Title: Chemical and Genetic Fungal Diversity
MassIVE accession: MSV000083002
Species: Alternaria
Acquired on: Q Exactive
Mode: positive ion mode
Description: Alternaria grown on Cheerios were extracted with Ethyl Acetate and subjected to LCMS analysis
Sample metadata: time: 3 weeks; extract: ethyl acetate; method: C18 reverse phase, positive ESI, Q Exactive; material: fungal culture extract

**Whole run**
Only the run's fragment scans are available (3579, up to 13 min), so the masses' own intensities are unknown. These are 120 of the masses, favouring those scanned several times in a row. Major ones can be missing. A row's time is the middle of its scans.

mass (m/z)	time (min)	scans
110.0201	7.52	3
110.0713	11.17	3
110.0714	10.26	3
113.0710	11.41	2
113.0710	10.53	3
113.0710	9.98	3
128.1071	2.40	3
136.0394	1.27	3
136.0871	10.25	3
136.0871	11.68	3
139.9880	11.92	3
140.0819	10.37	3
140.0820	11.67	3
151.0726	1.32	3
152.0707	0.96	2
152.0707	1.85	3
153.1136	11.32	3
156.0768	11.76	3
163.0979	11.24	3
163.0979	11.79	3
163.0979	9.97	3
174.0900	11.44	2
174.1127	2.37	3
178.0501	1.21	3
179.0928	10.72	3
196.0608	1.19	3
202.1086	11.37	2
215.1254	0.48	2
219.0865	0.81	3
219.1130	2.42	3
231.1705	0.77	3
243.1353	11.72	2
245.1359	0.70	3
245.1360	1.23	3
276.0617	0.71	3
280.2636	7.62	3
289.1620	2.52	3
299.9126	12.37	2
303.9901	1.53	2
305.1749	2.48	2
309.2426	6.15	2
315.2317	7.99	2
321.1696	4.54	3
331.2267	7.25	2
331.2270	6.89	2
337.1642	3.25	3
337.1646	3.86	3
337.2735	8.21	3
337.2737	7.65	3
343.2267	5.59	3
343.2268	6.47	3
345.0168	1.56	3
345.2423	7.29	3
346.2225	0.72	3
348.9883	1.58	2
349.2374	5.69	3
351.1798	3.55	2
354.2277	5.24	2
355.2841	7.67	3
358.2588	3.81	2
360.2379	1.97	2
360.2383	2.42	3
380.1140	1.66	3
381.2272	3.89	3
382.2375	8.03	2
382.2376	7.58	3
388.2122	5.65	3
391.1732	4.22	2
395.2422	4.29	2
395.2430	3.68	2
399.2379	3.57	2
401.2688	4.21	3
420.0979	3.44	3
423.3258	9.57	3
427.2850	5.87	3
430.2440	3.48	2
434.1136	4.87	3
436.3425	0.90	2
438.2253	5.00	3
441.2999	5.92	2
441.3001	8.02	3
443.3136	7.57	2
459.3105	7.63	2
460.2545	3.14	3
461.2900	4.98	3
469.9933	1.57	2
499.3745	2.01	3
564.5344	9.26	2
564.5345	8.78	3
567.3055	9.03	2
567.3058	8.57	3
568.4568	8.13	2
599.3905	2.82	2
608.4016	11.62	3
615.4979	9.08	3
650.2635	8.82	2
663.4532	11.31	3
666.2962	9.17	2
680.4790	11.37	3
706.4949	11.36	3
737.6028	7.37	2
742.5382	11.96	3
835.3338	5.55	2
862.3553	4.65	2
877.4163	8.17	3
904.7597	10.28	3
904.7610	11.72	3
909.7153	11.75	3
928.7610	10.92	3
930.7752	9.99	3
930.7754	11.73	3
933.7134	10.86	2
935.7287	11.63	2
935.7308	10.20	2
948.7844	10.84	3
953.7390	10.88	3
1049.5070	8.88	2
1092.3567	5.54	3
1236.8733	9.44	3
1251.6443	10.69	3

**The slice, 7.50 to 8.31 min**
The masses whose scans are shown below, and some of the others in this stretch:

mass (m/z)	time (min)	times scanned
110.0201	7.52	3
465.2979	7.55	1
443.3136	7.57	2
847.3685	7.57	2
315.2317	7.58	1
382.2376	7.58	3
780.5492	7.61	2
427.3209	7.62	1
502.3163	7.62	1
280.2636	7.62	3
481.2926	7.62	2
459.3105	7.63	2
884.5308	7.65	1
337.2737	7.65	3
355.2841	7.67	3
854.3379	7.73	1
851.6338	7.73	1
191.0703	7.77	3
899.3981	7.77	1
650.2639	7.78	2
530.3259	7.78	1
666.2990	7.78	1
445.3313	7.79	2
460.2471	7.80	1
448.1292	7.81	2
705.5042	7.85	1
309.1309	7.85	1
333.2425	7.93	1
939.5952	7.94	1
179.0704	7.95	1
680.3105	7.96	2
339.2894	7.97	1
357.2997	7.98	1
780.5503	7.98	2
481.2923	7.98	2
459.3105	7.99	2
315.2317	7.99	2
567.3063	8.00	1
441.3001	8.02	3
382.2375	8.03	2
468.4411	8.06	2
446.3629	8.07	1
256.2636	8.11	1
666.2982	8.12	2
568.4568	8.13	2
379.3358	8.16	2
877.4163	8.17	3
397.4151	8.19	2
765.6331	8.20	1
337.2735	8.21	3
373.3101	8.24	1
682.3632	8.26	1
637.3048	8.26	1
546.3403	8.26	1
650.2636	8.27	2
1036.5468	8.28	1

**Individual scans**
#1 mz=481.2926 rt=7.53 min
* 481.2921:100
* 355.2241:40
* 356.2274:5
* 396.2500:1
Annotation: C28H42NaO5+; most likely C28H42O5 as [M+Na]+. No structure assigned. Estimated probability 0.84. Class: Prenol lipids.
Peak assignments:
- 355.2241 C21H32NaO3+ (loss of C7H10O2)
- 481.2921 C28H42NaO5+ precursor

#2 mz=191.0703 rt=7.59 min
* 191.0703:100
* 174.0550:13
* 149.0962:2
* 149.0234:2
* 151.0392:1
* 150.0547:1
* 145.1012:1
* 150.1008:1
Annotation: Reads as calcium adduct ion (CaC5H15N2O3+). A better scan would help confirm this. Estimated probability 0.73.

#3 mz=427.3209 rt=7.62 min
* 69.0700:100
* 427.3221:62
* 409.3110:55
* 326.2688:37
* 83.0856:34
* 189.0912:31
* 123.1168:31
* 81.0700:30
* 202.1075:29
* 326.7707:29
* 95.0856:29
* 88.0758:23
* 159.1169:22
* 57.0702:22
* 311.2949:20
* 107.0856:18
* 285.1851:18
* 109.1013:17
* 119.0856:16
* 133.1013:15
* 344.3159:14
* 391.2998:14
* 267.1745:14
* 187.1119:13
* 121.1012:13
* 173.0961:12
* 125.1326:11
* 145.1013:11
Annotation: C28H43O3+; most likely C28H42O3 as [M+H]+. No structure assigned. Estimated probability 0.78. Class: Steroids and steroid derivatives.
Possible structures for C28H42O3 [M+H]+ (probability):
- 5,8-Epidioxyergosta-6,9(11),22-trien-3-ol, CC(C)C(C)C=CC(C)C1CCC2C34C=CC5(CC(O)CCC5(C)C3=CCC12C)OO4, p=0.07
- CC(C)C(C)C=CC(C)C1CCC2C3C(=O)C4OC45CC(O)CCC5(C)C3=CCC12C, p=0.06
- other, p=0.87
Peak assignments:
- 57.0702 C4H9+
- 69.0700 C5H9+
- 81.0700 C6H9+
- 83.0856 C6H11+
- 95.0856 C7H11+
- 107.0856 C8H11+
- 109.1013 C8H13+
- 119.0856 C9H11+
- 121.1012 C9H13+
- 123.1168 C9H15+
- 125.1326 C9H17+
- 133.1013 C10H13+
- 145.1013 C11H13+
- 159.1169 C12H15+
- 173.0961 C12H13O+
- 187.1119 C13H15O+
- 189.0912 C12H13O2+
- 267.1745 C19H23O+ (loss of C9H20O2)
- 285.1851 C19H25O2+ (loss of C9H18O)
- 311.2949 C20H39O2+ (loss of C8H4O)
- 391.2998 C28H39O+ (loss of 2 H2O)
- 409.3110 C28H41O2+ (loss of H2O)
- 427.3221 C28H43O3+ precursor

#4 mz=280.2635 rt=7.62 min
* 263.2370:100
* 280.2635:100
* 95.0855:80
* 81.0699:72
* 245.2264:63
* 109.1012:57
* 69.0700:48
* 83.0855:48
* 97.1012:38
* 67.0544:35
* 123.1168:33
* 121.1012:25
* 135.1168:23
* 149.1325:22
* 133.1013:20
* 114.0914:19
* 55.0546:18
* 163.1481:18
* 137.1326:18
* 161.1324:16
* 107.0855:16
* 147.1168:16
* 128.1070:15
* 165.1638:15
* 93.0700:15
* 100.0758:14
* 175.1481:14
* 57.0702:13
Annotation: Tentatively the lipid FA 18:2 amide (C18H33NO, [M+H]+). Estimated probability 0.66.
Peak assignments:
- 55.0546 C4H7+
- 57.0702 C4H9+
- 67.0544 C5H7+
- 69.0700 C5H9+
- 81.0699 C6H9+ (loss of C12H25NO)
- 83.0855 C6H11+ (loss of C12H23NO)
- 93.0700 C7H9+ (loss of C11H25NO)
- 95.0855 C7H11+ (loss of C11H23NO)
- 97.1012 C7H13+ (loss of C11H21NO)
- 100.0758 C5H10NO+ (loss of C13H24)
- 107.0855 C8H11+ (loss of C10H23NO)
- 109.1012 C8H13+ (loss of C10H21NO)
- 114.0914 C6H12NO+ (loss of C12H22)
- 121.1012 C9H13+ (loss of C9H21NO)
- 123.1168 C9H15+ (loss of C9H19NO)
- 128.1070 C7H14NO+ (loss of C11H20)
- 133.1013 C10H13+
- 135.1168 C10H15+ (loss of C8H19NO)
- 137.1326 C10H17+ (loss of C8H17NO)
- 147.1168 C11H15+
- 149.1325 C11H17+ (loss of C7H17NO)
- 163.1481 C12H19+ (loss of C6H15NO)
- 165.1638 C12H21+ (loss of C6H13NO)
- 245.2264 C18H29+ (loss of H2O + NH3)
- 263.2370 C18H31O+ (loss of NH3)
- 280.2635 C18H34NO+ precursor

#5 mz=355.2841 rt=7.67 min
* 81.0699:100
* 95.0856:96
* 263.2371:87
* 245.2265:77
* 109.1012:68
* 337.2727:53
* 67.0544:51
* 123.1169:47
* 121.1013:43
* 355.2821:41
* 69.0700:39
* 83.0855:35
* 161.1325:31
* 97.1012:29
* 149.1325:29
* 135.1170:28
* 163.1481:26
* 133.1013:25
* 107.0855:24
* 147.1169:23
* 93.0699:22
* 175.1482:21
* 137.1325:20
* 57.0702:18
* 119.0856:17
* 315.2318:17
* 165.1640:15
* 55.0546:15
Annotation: C21H39O4+; most likely C21H38O4 as [M+H]+. No structure assigned. Estimated probability 0.97.
Peak assignments:
- 55.0546 C4H7+
- 57.0702 C4H9+
- 67.0544 C5H7+
- 69.0700 C5H9+
- 81.0699 C6H9+
- 83.0855 C6H11+
- 93.0699 C7H9+
- 95.0856 C7H11+
- 97.1012 C7H13+
- 107.0855 C8H11+
- 109.1012 C8H13+
- 119.0856 C9H11+
- 121.1013 C9H13+
- 123.1169 C9H15+
- 133.1013 C10H13+
- 135.1170 C10H15+
- 137.1325 C10H17+
- 147.1169 C11H15+
- 149.1325 C11H17+
- 161.1325 C12H17+
- 163.1481 C12H19+ (loss of C9H20O4)
- 165.1640 C12H21+ (loss of C9H18O4)
- 175.1482 C13H19+
- 245.2265 C18H29+
- 263.2371 C18H31O+ (loss of C3H8O3)
- 355.2821 C21H39O4+ precursor

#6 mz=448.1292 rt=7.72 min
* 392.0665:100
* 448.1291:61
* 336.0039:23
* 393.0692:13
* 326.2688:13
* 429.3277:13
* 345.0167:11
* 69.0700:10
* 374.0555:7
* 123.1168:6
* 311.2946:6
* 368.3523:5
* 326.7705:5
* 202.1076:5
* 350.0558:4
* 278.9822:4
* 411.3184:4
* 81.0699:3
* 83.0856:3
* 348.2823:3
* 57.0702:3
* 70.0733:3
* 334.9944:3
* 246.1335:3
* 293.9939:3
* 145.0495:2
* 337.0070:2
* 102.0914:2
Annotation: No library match. No formula scored well. Precursor loses C4H8 to 392.0665. Low-mass fragments fit 123.1168 C9H15+, 69.0700 C5H9+.

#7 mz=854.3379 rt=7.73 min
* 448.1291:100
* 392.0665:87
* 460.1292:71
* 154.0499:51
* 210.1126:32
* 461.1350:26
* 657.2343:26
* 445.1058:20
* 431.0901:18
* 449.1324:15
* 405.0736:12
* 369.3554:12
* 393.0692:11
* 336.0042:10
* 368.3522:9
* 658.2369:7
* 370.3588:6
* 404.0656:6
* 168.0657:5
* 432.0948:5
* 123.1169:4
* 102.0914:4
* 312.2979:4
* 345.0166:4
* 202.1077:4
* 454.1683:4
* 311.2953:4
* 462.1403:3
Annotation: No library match. No formula scored well. Low-mass fragments fit 168.0657 C8H10NO3+, 154.0499 C7H8NO3+.

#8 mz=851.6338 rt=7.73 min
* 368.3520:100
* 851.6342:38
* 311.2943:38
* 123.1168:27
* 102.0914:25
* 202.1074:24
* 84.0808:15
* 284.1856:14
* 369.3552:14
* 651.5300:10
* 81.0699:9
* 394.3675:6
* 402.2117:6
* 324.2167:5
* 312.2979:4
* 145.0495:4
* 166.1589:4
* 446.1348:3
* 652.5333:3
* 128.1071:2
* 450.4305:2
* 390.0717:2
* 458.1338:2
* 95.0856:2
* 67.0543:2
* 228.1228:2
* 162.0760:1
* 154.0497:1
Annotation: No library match. No formula scored well. Low-mass fragments fit 123.1168 C9H15+, 102.0914 C5H12NO+, 84.0808 C5H10N+, 81.0699 C6H9+. Commonly read as 84.0808 (lysine or pipecolate immonium), though other structures fit.

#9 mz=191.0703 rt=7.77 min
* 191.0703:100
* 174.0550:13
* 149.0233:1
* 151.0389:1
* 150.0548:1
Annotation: Reads as calcium adduct ion (CaC5H15N2O3+). A better scan would help confirm this. Estimated probability 0.73.

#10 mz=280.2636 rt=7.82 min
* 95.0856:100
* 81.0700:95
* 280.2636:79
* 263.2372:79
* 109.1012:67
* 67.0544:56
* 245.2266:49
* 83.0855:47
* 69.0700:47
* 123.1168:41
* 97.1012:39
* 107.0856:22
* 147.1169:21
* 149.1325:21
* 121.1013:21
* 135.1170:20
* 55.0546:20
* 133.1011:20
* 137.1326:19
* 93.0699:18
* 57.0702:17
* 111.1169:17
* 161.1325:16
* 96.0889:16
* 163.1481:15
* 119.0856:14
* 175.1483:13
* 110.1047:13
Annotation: Tentatively the lipid FA 18:2 amide (C18H33NO, [M+H]+). Estimated probability 0.66.
Peak assignments:
- 55.0546 C4H7+
- 57.0702 C4H9+
- 67.0544 C5H7+
- 69.0700 C5H9+
- 81.0700 C6H9+ (loss of C12H25NO)
- 83.0855 C6H11+ (loss of C12H23NO)
- 93.0699 C7H9+ (loss of C11H25NO)
- 95.0856 C7H11+ (loss of C11H23NO)
- 97.1012 C7H13+ (loss of C11H21NO)
- 107.0856 C8H11+ (loss of C10H23NO)
- 109.1012 C8H13+ (loss of C10H21NO)
- 111.1169 C8H15+ (loss of C10H19NO)
- 119.0856 C9H11+
- 121.1013 C9H13+ (loss of C9H21NO)
- 123.1168 C9H15+ (loss of C9H19NO)
- 133.1011 C10H13+
- 135.1170 C10H15+ (loss of C8H19NO)
- 137.1326 C10H17+ (loss of C8H17NO)
- 147.1169 C11H15+
- 149.1325 C11H17+ (loss of C7H17NO)
- 163.1481 C12H19+ (loss of C6H15NO)
- 245.2266 C18H29+ (loss of H2O + NH3)
- 263.2372 C18H31O+ (loss of NH3)
- 280.2636 C18H34NO+ precursor

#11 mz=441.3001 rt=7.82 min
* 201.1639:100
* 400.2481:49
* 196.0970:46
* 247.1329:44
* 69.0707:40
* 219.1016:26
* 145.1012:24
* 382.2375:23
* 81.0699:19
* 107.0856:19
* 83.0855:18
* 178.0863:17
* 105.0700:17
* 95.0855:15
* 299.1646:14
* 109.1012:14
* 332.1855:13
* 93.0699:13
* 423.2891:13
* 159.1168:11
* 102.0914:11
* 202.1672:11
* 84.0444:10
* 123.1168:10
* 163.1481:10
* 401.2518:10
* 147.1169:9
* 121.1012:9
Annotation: Ion formula C28H41O4+; adduct and structure open. A better scan would help confirm this. Estimated probability 0.98.
Peak assignments:
- 69.0707 C5H9+
- 81.0699 C6H9+
- 83.0855 C6H11+
- 93.0699 C7H9+
- 95.0855 C7H11+
- 105.0700 C8H9+
- 107.0856 C8H11+
- 109.1012 C8H13+
- 121.1012 C9H13+
- 123.1168 C9H15+
- 145.1012 C11H13+
- 147.1169 C11H15+
- 159.1168 C12H15+
- 163.1481 C12H19+
- 201.1639 C15H21+
- 219.1016 C13H15O3+
- 247.1329 C15H19O3+ (loss of C13H22O)
- 299.1646 C19H23O3+ (loss of C9H18O)
- 423.2891 C28H39O3+ (loss of H2O)

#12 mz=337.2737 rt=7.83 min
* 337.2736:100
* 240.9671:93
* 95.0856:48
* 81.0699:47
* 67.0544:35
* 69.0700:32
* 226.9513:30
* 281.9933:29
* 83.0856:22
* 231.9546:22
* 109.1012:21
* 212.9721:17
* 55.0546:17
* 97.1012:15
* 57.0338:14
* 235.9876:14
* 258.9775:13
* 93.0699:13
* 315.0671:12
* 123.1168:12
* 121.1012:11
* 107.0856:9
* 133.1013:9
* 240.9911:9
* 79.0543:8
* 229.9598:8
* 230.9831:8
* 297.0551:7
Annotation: Appears at about the same time as scan 5, and the two masses fit one molecule, C21H38O4, as [M+H]+ there and [M+H-H2O]+ here. The ion is then C21H37O3+.
Peak assignments:
- 55.0546 C4H7+
- 57.0338 C3H5O+
- 67.0544 C5H7+
- 69.0700 C5H9+
- 79.0543 C6H7+
- 81.0699 C6H9+
- 83.0856 C6H11+
- 93.0699 C7H9+
- 95.0856 C7H11+
- 97.1012 C7H13+
- 107.0856 C8H11+
- 109.1012 C8H13+
- 121.1012 C9H13+
- 123.1168 C9H15+
- 133.1013 C10H13+
- 337.2736 C21H37O3+ precursor

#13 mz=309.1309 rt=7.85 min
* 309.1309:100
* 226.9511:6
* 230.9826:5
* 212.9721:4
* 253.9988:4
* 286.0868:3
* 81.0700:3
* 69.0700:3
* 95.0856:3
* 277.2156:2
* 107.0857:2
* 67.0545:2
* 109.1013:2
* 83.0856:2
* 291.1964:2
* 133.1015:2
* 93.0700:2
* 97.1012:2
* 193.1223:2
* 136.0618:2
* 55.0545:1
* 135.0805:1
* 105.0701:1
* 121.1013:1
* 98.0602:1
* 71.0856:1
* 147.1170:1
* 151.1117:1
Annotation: Tentative composition C14H22NaO6+. A better scan would help confirm this. Estimated probability 0.71.
Peak assignments:
- 55.0545 C4H7+
- 67.0545 C5H7+
- 69.0700 C5H9+
- 71.0856 C5H11+
- 81.0700 C6H9+
- 83.0856 C6H11+
- 93.0700 C7H9+
- 95.0856 C7H11+
- 97.1012 C7H13+
- 105.0701 C8H9+
- 107.0857 C8H11+
- 109.1013 C8H13+
- 121.1013 C9H13+ (loss of C5H9NaO6)
- 133.1015 C10H13+ (loss of C4H9NaO6)
- 135.0805 C9H11O+ (loss of C5H11NaO5)
- 147.1170 C11H15+ (loss of C3H7NaO6)
- 151.1117 C10H15O+ (loss of C4H7NaO5)
- 193.1223 C12H17O2+ (loss of C2H5NaO4)
- 309.1309 C14H22NaO6+ precursor

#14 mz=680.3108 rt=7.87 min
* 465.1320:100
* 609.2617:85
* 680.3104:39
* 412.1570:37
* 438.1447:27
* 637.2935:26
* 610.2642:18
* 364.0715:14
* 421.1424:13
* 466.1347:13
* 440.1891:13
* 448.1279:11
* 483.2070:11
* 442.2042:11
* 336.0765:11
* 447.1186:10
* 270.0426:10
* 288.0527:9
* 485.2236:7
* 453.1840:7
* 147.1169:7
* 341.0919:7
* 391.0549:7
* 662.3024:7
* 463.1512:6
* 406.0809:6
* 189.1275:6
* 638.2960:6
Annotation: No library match. No formula scored well. Low-mass fragments fit 147.1169 C11H15+.

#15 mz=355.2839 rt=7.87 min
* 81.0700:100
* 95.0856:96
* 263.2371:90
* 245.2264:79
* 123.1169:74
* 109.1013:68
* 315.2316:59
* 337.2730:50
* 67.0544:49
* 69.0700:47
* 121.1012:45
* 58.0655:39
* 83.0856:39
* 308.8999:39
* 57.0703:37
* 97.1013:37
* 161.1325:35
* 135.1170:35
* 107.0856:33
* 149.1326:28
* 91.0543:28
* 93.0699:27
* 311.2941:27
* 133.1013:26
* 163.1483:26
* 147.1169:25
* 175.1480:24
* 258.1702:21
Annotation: C21H39O4+; most likely C21H38O4 as [M+H]+. No structure assigned. Estimated probability 0.94.
Peak assignments:
- 57.0703 C4H9+
- 67.0544 C5H7+
- 69.0700 C5H9+
- 81.0700 C6H9+
- 83.0856 C6H11+
- 91.0543 C7H7+
- 93.0699 C7H9+
- 95.0856 C7H11+
- 97.1013 C7H13+
- 107.0856 C8H11+
- 109.1013 C8H13+
- 121.1012 C9H13+
- 123.1169 C9H15+
- 133.1013 C10H13+
- 135.1170 C10H15+
- 147.1169 C11H15+
- 149.1326 C11H17+
- 161.1325 C12H17+
- 163.1483 C12H19+ (loss of C9H20O4)
- 175.1480 C13H19+
- 245.2264 C18H29+
- 263.2371 C18H31O+ (loss of C3H8O3)
- 311.2941 C20H39O2+ (loss of CO2)
- 337.2730 C21H37O3+ (loss of H2O)

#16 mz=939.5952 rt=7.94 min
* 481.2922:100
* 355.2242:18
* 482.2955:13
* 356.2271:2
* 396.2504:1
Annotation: Tentatively Chaxine B, CC(C)C(C)C=CC(C)C1CCC2C(=CC(=O)OC3(C)CCC(O)CC3=O)C(=O)CCC21C or a related isomer (C28H42O5, [2M+Na]+). This ion alone may not settle the call. Estimated probability 0.51.
Peak assignments:
- 355.2242 C21H32NaO3+
- 481.2922 C28H42NaO5+

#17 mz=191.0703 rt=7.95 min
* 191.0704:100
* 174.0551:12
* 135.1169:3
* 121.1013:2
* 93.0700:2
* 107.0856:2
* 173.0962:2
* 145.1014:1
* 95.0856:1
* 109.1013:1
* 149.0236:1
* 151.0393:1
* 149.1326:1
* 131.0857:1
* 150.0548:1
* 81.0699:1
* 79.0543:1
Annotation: Reads as calcium adduct ion (CaC5H15N2O3+). Estimated probability 0.57.

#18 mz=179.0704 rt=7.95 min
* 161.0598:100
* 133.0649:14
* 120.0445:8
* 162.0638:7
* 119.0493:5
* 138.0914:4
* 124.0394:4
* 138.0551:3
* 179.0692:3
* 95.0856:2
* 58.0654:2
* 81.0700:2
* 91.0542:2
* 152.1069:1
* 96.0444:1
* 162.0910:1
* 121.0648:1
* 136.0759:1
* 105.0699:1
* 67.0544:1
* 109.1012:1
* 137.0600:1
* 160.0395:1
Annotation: Tentatively 4-Methoxycinnamic acid, COc1ccc(C=CC(=O)O)cc1 (C10H10O3, [M+H]+). Estimated probability 0.66. Class: Cinnamic acids and derivatives.
Possible structures for C10H10O3 [M+H]+ (probability):
- 4-Methoxycinnamic acid, COc1ccc(C=CC(=O)O)cc1, p=0.66
- other, p=0.34
Peak assignments:
- 119.0493 C8H7O+ (loss of C2H4O2)
- 133.0649 C9H9O+ (loss of CH2O2)
- 161.0598 C10H9O2+ (loss of H2O)
- 179.0692 C10H11O3+ precursor

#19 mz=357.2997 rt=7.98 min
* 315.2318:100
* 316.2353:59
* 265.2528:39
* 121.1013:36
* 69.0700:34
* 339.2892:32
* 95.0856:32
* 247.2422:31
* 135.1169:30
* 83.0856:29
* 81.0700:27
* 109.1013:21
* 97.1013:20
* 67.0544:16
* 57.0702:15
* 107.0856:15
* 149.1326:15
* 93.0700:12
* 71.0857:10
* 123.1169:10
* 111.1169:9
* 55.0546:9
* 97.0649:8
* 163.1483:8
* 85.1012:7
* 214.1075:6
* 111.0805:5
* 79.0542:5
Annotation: Ion formula C21H41O4+; adduct and structure open. Estimated probability 1.00. Class: Glycerolipids.
Peak assignments:
- 55.0546 C4H7+
- 57.0702 C4H9+
- 67.0544 C5H7+
- 69.0700 C5H9+
- 71.0857 C5H11+
- 79.0542 C6H7+
- 81.0700 C6H9+
- 83.0856 C6H11+
- 85.1012 C6H13+
- 93.0700 C7H9+
- 95.0856 C7H11+
- 97.0649 C6H9O+
- 97.1013 C7H13+
- 107.0856 C8H11+
- 109.1013 C8H13+
- 111.0805 C7H11O+
- 111.1169 C8H15+
- 121.1013 C9H13+
- 123.1169 C9H15+
- 135.1169 C10H15+
- 149.1326 C11H17+
- 163.1483 C12H19+
- 247.2422 C18H31+
- 265.2528 C18H33O+ (loss of C3H8O3)
- 339.2892 C21H39O3+ (loss of H2O)

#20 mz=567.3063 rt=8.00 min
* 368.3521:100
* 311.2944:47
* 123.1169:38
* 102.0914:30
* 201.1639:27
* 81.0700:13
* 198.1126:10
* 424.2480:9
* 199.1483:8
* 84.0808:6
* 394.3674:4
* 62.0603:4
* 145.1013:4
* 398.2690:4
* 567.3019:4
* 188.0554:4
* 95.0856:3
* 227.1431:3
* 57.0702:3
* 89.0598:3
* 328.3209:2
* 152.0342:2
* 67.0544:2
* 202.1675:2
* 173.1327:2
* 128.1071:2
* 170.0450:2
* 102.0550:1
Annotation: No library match. No formula scored well. Low-mass fragments fit 123.1169 C9H15+, 102.0914 C5H12NO+, 84.0808 C5H10N+, 81.0700 C6H9+.

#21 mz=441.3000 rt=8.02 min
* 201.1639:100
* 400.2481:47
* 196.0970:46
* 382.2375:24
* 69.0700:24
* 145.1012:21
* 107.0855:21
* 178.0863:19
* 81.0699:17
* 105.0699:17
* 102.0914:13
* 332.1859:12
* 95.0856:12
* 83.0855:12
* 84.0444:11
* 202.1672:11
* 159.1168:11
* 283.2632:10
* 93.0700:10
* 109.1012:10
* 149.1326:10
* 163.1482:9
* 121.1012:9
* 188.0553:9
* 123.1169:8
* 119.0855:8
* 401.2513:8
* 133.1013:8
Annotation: Comes out with scan 16, and together they fit one molecule, C28H42O5, as [2M+Na]+ there and [M+H-H2O]+ here. That would make the ion C28H41O4+.
Peak assignments:
- 69.0700 C5H9+
- 81.0699 C6H9+
- 83.0855 C6H11+
- 93.0700 C7H9+
- 95.0856 C7H11+
- 105.0699 C8H9+
- 107.0855 C8H11+
- 109.1012 C8H13+
- 119.0855 C9H11+
- 121.1012 C9H13+
- 123.1169 C9H15+
- 133.1013 C10H13+
- 145.1012 C11H13+
- 149.1326 C11H17+
- 159.1168 C12H15+
- 163.1482 C12H19+
- 201.1639 C15H21+
- 283.2632 C18H35O2+ (loss of C10H6O2)

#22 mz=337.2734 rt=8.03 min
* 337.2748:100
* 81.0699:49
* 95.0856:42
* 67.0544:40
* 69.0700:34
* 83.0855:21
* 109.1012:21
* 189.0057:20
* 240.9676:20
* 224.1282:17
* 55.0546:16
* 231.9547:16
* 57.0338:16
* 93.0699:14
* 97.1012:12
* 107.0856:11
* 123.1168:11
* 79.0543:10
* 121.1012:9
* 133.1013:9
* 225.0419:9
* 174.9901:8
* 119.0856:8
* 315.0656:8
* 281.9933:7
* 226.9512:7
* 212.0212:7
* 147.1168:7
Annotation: Likely the lipid MG 18:2 (C21H38O4, [M+H-H2O]+). Estimated probability 0.71.
Peak assignments:
- 55.0546 C4H7+
- 57.0338 C3H5O+
- 67.0544 C5H7+
- 69.0700 C5H9+
- 79.0543 C6H7+
- 81.0699 C6H9+
- 83.0855 C6H11+
- 93.0699 C7H9+
- 95.0856 C7H11+
- 97.1012 C7H13+
- 107.0856 C8H11+
- 109.1012 C8H13+
- 119.0856 C9H11+
- 121.1012 C9H13+
- 123.1168 C9H15+
- 133.1013 C10H13+
- 147.1168 C11H15+ (loss of C10H22O3)
- 337.2748 C21H37O3+ precursor

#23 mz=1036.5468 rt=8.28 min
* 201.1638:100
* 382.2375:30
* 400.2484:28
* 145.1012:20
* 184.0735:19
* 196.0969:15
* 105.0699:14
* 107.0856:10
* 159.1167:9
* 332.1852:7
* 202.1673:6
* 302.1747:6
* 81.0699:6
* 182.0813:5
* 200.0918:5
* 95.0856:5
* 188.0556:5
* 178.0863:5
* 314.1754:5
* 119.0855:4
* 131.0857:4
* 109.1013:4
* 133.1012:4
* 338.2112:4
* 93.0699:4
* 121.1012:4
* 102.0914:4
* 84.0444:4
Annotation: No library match. No formula scored well. Low-mass fragments fit 159.1167 C12H15+, 145.1012 C11H13+, 107.0856 C8H11+, 105.0699 C8H9+, 81.0699 C6H9+.

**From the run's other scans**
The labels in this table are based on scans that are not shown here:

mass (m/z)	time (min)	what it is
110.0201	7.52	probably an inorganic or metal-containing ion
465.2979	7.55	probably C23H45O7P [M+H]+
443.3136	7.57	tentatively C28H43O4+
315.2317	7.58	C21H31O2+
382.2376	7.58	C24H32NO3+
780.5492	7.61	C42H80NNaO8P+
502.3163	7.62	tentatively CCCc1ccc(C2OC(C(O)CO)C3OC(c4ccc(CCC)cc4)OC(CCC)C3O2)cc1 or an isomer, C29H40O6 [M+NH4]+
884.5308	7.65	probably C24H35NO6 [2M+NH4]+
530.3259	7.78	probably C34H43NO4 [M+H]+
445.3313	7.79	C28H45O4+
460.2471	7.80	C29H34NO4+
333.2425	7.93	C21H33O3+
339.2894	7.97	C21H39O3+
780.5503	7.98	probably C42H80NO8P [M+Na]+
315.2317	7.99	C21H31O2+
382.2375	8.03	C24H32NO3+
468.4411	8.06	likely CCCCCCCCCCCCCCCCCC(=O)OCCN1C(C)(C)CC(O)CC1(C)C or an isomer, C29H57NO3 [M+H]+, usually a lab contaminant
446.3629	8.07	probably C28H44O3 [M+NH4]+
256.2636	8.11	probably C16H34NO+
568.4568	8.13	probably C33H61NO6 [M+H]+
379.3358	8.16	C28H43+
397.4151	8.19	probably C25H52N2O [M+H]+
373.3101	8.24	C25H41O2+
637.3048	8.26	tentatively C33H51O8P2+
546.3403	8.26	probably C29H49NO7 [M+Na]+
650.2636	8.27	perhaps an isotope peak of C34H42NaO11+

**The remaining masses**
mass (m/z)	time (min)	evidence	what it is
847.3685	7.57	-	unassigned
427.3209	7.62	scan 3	probably C28H42O3 [M+H]+
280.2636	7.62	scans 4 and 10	tentatively FA 18:2 amide, C18H33NO [M+H]+
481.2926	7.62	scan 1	probably C28H42O5 [M+Na]+
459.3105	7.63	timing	probably [M+H]+ of the molecule that gives 481.2926 (C28H42O5)
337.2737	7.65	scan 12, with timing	probably [M+H-H2O]+ of the molecule that gives 355.2841 (C21H38O4)
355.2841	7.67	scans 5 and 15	probably C21H38O4 [M+H]+
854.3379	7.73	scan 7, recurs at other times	unassigned (perhaps background, or a peak's tail)
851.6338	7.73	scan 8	unassigned
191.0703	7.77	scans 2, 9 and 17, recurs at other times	probably a calcium adduct ion (perhaps background, or a peak's tail)
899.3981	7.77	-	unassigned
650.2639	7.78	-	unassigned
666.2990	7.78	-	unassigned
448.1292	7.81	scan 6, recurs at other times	unassigned (perhaps background, or a peak's tail)
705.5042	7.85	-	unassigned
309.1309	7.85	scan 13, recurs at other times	tentatively C14H22NaO6+ (perhaps background, or a peak's tail)
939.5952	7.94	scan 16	tentatively Chaxine B or an isomer, C28H42O5 [2M+Na]+
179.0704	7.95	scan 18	tentatively 4-Methoxycinnamic acid, C10H10O3 [M+H]+
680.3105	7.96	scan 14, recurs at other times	unassigned (perhaps background, or a peak's tail)
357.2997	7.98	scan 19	C21H41O4+
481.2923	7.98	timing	probably [M+Na]+ of the molecule that gives 939.5952 (tentatively Chaxine B or an isomer)
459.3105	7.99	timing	probably [M+H]+ of the molecule that gives 939.5952 (tentatively Chaxine B or an isomer)
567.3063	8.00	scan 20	unassigned
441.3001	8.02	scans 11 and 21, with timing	probably [M+H-H2O]+ of the molecule that gives 939.5952 (tentatively Chaxine B or an isomer)
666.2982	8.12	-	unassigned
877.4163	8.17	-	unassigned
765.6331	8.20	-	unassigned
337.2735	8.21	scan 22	likely MG 18:2, C21H38O4 [M+H-H2O]+
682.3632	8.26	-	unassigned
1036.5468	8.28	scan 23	unassigned

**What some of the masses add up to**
- At 7.62 min, 2 masses probably come from one molecule, C28H42O5: 481.2926 [M+Na]+ and 459.3105 [M+H]+.
- At 7.67 min, 2 masses probably come from one molecule, C21H38O4: 355.2841 [M+H]+ and 337.2737 [M+H-H2O]+.
- At 7.94 min, 4 masses probably come from one molecule, tentatively Chaxine B or an isomer (C28H42O5): 939.5952 [2M+Na]+, 459.3105 [M+H]+, 481.2923 [M+Na]+ and 441.3001 [M+H-H2O]+.